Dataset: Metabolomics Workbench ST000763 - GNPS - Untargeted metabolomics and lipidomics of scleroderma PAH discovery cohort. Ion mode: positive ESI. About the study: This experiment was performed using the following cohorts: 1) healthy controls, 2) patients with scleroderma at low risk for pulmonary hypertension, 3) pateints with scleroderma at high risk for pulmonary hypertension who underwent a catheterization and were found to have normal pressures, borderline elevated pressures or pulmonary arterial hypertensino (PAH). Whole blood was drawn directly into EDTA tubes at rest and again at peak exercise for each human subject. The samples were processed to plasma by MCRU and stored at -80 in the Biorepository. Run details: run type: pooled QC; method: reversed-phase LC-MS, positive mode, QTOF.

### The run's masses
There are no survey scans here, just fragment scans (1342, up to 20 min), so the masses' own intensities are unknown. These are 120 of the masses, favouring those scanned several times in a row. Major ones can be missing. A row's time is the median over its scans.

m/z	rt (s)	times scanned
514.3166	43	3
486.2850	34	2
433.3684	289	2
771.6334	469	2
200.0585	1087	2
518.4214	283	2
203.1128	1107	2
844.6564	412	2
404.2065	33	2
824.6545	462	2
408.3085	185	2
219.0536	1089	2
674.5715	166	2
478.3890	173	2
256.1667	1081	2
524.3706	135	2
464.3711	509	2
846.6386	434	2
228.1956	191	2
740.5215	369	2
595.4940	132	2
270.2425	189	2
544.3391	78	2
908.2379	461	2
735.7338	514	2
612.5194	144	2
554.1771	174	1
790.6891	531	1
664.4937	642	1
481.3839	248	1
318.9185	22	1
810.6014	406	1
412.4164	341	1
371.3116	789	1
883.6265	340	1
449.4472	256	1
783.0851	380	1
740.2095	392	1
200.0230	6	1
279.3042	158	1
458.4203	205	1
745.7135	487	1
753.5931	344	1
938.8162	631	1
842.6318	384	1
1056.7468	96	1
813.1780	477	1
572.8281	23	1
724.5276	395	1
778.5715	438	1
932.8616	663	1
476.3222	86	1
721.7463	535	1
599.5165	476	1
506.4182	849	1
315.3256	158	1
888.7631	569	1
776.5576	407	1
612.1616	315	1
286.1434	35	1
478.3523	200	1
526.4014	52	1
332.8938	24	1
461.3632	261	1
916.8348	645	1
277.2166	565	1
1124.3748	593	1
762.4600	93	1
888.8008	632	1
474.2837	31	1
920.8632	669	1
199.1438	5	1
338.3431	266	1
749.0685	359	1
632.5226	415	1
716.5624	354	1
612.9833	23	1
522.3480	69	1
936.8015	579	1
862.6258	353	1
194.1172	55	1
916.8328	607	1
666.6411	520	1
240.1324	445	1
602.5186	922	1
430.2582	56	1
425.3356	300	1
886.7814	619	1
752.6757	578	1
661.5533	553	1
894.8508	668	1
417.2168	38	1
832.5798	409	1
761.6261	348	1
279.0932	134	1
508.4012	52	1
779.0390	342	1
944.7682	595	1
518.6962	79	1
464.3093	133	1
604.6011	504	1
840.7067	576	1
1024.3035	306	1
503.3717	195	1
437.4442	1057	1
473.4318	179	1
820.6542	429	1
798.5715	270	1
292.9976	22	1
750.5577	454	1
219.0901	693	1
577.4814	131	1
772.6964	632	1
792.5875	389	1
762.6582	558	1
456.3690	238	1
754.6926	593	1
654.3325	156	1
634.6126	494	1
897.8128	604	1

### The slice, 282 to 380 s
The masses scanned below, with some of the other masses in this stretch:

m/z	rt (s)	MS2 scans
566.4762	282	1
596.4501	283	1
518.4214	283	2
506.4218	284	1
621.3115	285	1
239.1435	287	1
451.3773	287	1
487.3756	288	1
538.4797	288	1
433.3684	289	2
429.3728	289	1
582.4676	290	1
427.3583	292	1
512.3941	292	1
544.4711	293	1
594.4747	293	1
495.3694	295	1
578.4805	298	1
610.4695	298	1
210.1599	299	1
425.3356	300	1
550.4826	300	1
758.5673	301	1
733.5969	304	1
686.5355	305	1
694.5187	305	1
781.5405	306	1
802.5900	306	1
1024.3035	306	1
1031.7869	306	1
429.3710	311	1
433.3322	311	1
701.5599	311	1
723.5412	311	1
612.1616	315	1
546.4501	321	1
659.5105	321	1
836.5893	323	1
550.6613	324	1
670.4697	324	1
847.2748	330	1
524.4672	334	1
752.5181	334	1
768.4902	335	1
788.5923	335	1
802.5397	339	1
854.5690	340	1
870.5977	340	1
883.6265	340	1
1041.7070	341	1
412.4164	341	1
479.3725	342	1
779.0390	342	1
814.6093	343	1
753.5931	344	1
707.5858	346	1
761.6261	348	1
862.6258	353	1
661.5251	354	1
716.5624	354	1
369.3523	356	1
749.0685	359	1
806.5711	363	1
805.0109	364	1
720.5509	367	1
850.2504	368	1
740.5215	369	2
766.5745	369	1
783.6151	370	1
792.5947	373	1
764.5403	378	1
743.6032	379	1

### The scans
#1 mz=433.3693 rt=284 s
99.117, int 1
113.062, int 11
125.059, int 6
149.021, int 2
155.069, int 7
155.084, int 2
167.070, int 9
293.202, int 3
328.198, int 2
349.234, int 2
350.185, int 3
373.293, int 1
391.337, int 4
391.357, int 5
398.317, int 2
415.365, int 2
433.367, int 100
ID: Best ion formula, uncertain: C28H49O3+. A better scan would help confirm this.

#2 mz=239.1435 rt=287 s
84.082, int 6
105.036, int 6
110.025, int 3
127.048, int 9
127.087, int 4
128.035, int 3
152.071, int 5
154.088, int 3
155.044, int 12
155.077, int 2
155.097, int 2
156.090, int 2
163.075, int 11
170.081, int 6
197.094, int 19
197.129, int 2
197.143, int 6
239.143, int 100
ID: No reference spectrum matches. No formula scored well.

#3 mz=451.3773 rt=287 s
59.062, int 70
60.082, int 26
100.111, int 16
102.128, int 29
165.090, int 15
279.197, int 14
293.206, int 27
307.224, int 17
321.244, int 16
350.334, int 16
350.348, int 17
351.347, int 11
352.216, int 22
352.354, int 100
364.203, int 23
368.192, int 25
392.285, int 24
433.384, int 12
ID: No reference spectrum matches. No formula scored well. Small ions: 102.128 C6H16N+, 100.111 C6H14N+.

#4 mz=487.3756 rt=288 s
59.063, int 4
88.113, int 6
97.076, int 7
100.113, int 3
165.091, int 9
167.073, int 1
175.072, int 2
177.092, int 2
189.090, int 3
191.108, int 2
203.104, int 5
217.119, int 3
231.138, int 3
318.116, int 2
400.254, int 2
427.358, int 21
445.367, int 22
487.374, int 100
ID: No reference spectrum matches. No formula scored well. Mass differences fit C2H2O to 445.367. Small ions: 100.113 C6H14N+, 97.076 C5H9N2+, 88.113 C5H14N+.

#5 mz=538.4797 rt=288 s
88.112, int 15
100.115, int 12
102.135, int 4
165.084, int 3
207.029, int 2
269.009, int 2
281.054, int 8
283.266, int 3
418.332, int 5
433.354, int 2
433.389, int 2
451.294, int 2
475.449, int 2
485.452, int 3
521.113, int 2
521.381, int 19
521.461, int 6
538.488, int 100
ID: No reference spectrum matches. No formula scored well. Small ions: 88.112 C5H14N+.

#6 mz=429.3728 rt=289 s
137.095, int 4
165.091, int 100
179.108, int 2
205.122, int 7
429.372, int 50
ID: C29H49O2+; most likely C29H48O2 as [M+H]+. No structure assigned. (p = 0.83).
Ranked candidates for C29H48O2 [M+H]+: Cc1c(C)c2c(c(C)c1O)CCC(C)(C=CCC(C)CCCC(C)CCCC(C)C)O2: 0.19; Cc1c(C)c2c(c(C)c1O)CCC(C)(CCCC(C)CCCC(C)CCC1CC1C)O2: 0.05; C=C(C)C(CCC(C)CCCC(C)C)CCC1(C)CCc2c(C)c(O)c(C)c(C)c2O1: 0.04; CCCCCCCCCCCCCC=CCC1(C)CCc2c(C)c(O)c(C)c(C)c2O1: 0.03; other: 0.69
Peaks: m/z 137.095 C9H13O+; m/z 165.091 C10H13O2+; m/z 205.122 C13H17O2+; m/z 429.372 C29H49O2+ precursor

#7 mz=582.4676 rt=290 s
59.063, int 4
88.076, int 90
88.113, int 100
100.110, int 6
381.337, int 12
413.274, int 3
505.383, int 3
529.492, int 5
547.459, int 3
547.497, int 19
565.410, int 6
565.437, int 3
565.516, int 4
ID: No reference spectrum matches. Ranked ion formulas (unconfirmed): C41H60NO+ 0.38. Small ions: 88.113 C5H14N+, 88.076 C4H10NO+.

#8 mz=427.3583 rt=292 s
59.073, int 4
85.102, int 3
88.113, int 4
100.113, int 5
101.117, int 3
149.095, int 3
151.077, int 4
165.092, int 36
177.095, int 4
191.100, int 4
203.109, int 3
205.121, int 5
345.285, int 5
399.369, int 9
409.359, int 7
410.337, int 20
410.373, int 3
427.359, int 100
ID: Best ion formula, uncertain: C29H47O2+. A better scan would help confirm this.

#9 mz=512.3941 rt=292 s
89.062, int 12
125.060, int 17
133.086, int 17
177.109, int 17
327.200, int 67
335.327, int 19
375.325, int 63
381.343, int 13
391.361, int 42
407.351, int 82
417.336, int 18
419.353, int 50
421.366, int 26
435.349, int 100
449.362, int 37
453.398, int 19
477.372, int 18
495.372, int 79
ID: Best ion formula, uncertain: C29H54NO6+. (p = 0.69).
Peaks: m/z 125.060 C7H9O2+; m/z 375.325 C25H43O2+; m/z 407.351 C26H47O3+; m/z 417.336 C27H45O3+; m/z 419.353 C27H47O3+; m/z 421.366 C27H49O3+; m/z 435.349 C27H47O4+; m/z 449.362 C28H49O4+

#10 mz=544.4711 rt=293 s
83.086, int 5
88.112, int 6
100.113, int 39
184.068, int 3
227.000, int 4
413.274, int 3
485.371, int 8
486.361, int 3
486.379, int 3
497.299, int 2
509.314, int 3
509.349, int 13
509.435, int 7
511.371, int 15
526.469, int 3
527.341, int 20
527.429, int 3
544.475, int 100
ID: Best ion formula, uncertain: C35H62NO3+. A better scan would help confirm this. (p = 0.73).
Peaks: m/z 83.086 C6H11+; m/z 88.112 C5H14N+; m/z 100.113 C6H14N+; m/z 509.435 C35H57O2+; m/z 544.475 C35H62NO3+ precursor

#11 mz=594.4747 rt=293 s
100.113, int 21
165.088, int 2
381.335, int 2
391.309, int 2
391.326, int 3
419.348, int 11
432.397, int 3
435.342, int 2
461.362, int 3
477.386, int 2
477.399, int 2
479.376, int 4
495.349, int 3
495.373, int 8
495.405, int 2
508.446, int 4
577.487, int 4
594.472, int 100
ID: Best ion formula, uncertain: C35H64NO6+. A better scan would help confirm this. (p = 0.53).
Peaks: m/z 381.335 C24H45O3+; m/z 391.309 C24H41NO3+•; m/z 432.397 C29H52O2+•; m/z 461.362 C29H49O4+; m/z 477.399 C33H51NO+•; m/z 495.405 C30H55O5+; m/z 594.472 C35H64NO6+ precursor

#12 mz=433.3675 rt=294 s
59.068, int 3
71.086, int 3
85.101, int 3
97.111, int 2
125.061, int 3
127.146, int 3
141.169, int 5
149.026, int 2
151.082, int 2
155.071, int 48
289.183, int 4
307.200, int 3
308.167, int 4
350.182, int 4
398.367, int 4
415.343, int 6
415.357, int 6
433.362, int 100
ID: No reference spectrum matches. Ranked ion formulas (unconfirmed): C28H49O3+ 0.74. The first would be C28H48O3 as [M+H]+. If C28H49O3+: fragment formulas: 415.357 C28H47O2+, 155.071 C8H11O3+, 85.101 C6H13+, 71.086 C5H11+. Mass differences fit H2O to 415.357.

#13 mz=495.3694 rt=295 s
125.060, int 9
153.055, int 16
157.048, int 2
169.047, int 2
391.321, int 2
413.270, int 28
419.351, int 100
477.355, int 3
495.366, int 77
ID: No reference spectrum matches. No formula scored well. Small ions: 153.055 C8H9O3+, 125.060 C7H9O2+.

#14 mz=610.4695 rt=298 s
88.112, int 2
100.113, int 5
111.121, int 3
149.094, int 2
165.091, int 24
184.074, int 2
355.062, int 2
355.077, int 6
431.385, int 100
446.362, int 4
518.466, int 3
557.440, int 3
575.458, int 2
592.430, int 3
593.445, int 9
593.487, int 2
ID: The ion is C35H64NO7+.

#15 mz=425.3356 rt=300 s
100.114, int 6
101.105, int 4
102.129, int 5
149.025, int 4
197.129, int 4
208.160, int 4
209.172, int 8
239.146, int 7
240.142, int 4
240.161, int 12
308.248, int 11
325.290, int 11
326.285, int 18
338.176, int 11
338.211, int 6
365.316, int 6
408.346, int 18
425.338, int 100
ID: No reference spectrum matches. No formula scored well. Mass differences fit C2H4O2 to 365.316.

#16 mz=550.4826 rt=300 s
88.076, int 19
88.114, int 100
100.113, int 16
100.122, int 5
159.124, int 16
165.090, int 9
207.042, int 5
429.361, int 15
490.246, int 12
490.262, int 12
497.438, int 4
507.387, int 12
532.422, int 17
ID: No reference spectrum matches. No formula scored well. Small ions: 159.124 C6H15N4O+, 100.113 C6H14N+, 88.076 C4H10NO+.

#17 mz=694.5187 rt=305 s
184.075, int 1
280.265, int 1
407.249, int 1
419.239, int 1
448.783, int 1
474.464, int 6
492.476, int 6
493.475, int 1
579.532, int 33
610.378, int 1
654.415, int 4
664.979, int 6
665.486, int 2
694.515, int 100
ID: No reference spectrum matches. Ranked ion formulas (unconfirmed): C38H73NNaO8+ 0.14.

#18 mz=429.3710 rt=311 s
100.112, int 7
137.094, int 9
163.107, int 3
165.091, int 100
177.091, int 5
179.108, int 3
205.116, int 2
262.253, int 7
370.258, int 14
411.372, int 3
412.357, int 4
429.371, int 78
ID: The ion is C29H49O2+. A better scan would help confirm this. (p = 0.94).
Peaks: m/z 165.091 C10H13O2+; m/z 177.091 C11H13O2+; m/z 429.371 C29H49O2+ precursor

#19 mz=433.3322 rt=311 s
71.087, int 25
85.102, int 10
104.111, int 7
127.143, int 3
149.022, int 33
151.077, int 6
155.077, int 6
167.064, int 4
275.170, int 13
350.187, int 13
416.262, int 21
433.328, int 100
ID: Best ion formula, uncertain: C27H45O4+. A better scan would help confirm this.

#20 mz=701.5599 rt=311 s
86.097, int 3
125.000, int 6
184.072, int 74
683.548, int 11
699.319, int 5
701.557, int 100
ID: SM 34:2;O2, C39H77N2O6P, [M+H]+; sphingomyelin by its class-specific fragments. Only the total of carbons and double bonds is known.
Peaks: m/z 125.000 C2H6O4P+; m/z 184.072 C5H15NO4P+; m/z 683.548 C39H76N2O5P+; m/z 701.557 C39H78N2O6P+ precursor

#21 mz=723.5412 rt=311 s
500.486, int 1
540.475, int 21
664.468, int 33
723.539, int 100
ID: Elutes with scan 20, and the two masses fit one molecule, C39H77N2O6P, as [M+H]+ there and [M+Na]+ here. Tentatively the lipid SM 34:2;O2 (C39H77N2O6P, [M+Na]+). (p = 0.55).
Peaks: m/z 664.468 C36H68NNaO6P+; m/z 723.539 C39H77N2NaO6P+ precursor

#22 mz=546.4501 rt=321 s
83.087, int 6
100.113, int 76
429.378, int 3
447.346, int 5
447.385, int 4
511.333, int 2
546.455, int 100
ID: Best ion formula, uncertain: C34H60NO4+. A better scan would help confirm this. (p = 0.65).
Peaks: m/z 100.113 C6H14N+; m/z 447.346 C28H47O4+; m/z 546.455 C34H60NO4+ precursor

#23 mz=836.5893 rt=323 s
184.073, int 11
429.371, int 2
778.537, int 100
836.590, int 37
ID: Best ion formula, uncertain: C44H84NO13+. What was isolated is the M+2 isotope of that ion.

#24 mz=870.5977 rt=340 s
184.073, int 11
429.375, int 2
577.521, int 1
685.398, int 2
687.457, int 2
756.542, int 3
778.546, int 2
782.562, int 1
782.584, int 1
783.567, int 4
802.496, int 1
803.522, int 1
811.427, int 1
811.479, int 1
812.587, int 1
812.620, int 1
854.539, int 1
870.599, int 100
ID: Level 4: C51H85NO8P+.
Peaks: m/z 184.073 C5H15NO4P+; m/z 429.375 C29H49O2+; m/z 778.546 C45H79O8P+•; m/z 782.584 C48H81NO5P+; m/z 783.567 C48H80O6P+; m/z 870.599 C51H85NO8P+ precursor

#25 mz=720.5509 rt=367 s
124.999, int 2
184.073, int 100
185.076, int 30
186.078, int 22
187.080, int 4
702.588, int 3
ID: Level 3: PC 31:0 | C39H78NO8P | [M+H]+. Only the total of carbons and double bonds is known.
Peaks: m/z 184.073 C5H15NO4P+

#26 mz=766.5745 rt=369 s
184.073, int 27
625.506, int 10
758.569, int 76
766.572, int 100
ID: The ion is C44H81NO7P+.

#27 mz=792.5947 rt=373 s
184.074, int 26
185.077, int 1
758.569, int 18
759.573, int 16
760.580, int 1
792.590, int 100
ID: Probably PC O-38:6, C46H82NO7P, as [M+H]+.

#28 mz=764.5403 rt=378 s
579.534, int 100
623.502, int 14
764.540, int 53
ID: The ion is C40H79NO10P+. (p = 1.00).
Peaks: m/z 579.534 C37H71O4+; m/z 623.502 C34H72O7P+; m/z 764.540 C40H79NO10P+ precursor

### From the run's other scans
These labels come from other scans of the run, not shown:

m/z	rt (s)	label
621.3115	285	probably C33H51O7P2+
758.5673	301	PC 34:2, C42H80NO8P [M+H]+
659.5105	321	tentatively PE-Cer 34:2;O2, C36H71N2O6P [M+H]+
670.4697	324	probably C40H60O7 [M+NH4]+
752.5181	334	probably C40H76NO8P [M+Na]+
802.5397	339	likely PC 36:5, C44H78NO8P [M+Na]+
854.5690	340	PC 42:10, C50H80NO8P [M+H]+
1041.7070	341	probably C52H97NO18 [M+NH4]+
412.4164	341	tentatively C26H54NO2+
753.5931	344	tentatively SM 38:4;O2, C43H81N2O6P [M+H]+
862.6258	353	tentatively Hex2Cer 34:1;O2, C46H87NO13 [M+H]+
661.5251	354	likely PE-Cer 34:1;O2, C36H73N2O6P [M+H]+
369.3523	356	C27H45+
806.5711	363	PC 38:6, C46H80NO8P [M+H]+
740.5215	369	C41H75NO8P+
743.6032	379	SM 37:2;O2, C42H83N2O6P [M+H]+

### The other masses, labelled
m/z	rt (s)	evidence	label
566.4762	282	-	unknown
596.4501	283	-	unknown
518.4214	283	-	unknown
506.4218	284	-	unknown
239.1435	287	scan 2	unknown
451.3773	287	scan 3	unknown
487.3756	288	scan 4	unknown
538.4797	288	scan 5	unknown
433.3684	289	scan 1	tentatively C28H49O3+
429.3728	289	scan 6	probably C29H48O2 [M+H]+
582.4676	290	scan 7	unknown
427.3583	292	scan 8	tentatively C29H47O2+
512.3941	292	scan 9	tentatively C29H54NO6+
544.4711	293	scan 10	tentatively C35H62NO3+
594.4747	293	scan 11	tentatively C35H64NO6+
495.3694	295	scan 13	unknown
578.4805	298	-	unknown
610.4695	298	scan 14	probably C35H64NO7+
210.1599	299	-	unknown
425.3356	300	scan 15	unknown
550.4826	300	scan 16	unknown
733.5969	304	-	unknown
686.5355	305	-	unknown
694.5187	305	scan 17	unknown
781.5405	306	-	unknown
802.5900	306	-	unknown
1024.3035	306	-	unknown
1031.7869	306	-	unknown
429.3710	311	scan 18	probably C29H49O2+
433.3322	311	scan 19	tentatively C27H45O4+
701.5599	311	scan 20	SM 34:2;O2, C39H77N2O6P [M+H]+
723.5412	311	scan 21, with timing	probably [M+Na]+ of the molecule that gives 701.5599 (SM 34:2;O2)
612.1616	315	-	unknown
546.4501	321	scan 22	tentatively C34H60NO4+
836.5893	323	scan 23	perhaps an isotope peak of C44H84NO13+
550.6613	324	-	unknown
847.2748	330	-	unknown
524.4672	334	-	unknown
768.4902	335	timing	probably [M+K]+ of the molecule that gives 752.5181 (C40H76NO8P)
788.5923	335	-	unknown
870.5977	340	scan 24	C51H85NO8P+
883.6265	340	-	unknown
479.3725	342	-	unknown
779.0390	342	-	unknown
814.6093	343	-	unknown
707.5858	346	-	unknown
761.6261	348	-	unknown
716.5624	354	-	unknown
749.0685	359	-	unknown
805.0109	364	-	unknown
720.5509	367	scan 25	PC 31:0, C39H78NO8P [M+H]+
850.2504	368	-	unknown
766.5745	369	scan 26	probably C44H81NO7P+
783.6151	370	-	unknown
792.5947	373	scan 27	likely PC O-38:6, C46H82NO7P [M+H]+
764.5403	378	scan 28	C40H79NO10P+

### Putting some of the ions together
- At 311 s, 2 masses probably come from one molecule, SM 34:2;O2 (C39H77N2O6P): 701.5599 [M+H]+ and 723.5412 [M+Na]+.
- At 334 s, 2 masses probably come from one molecule, C40H76NO8P: 752.5181 [M+Na]+ and 768.4902 [M+K]+.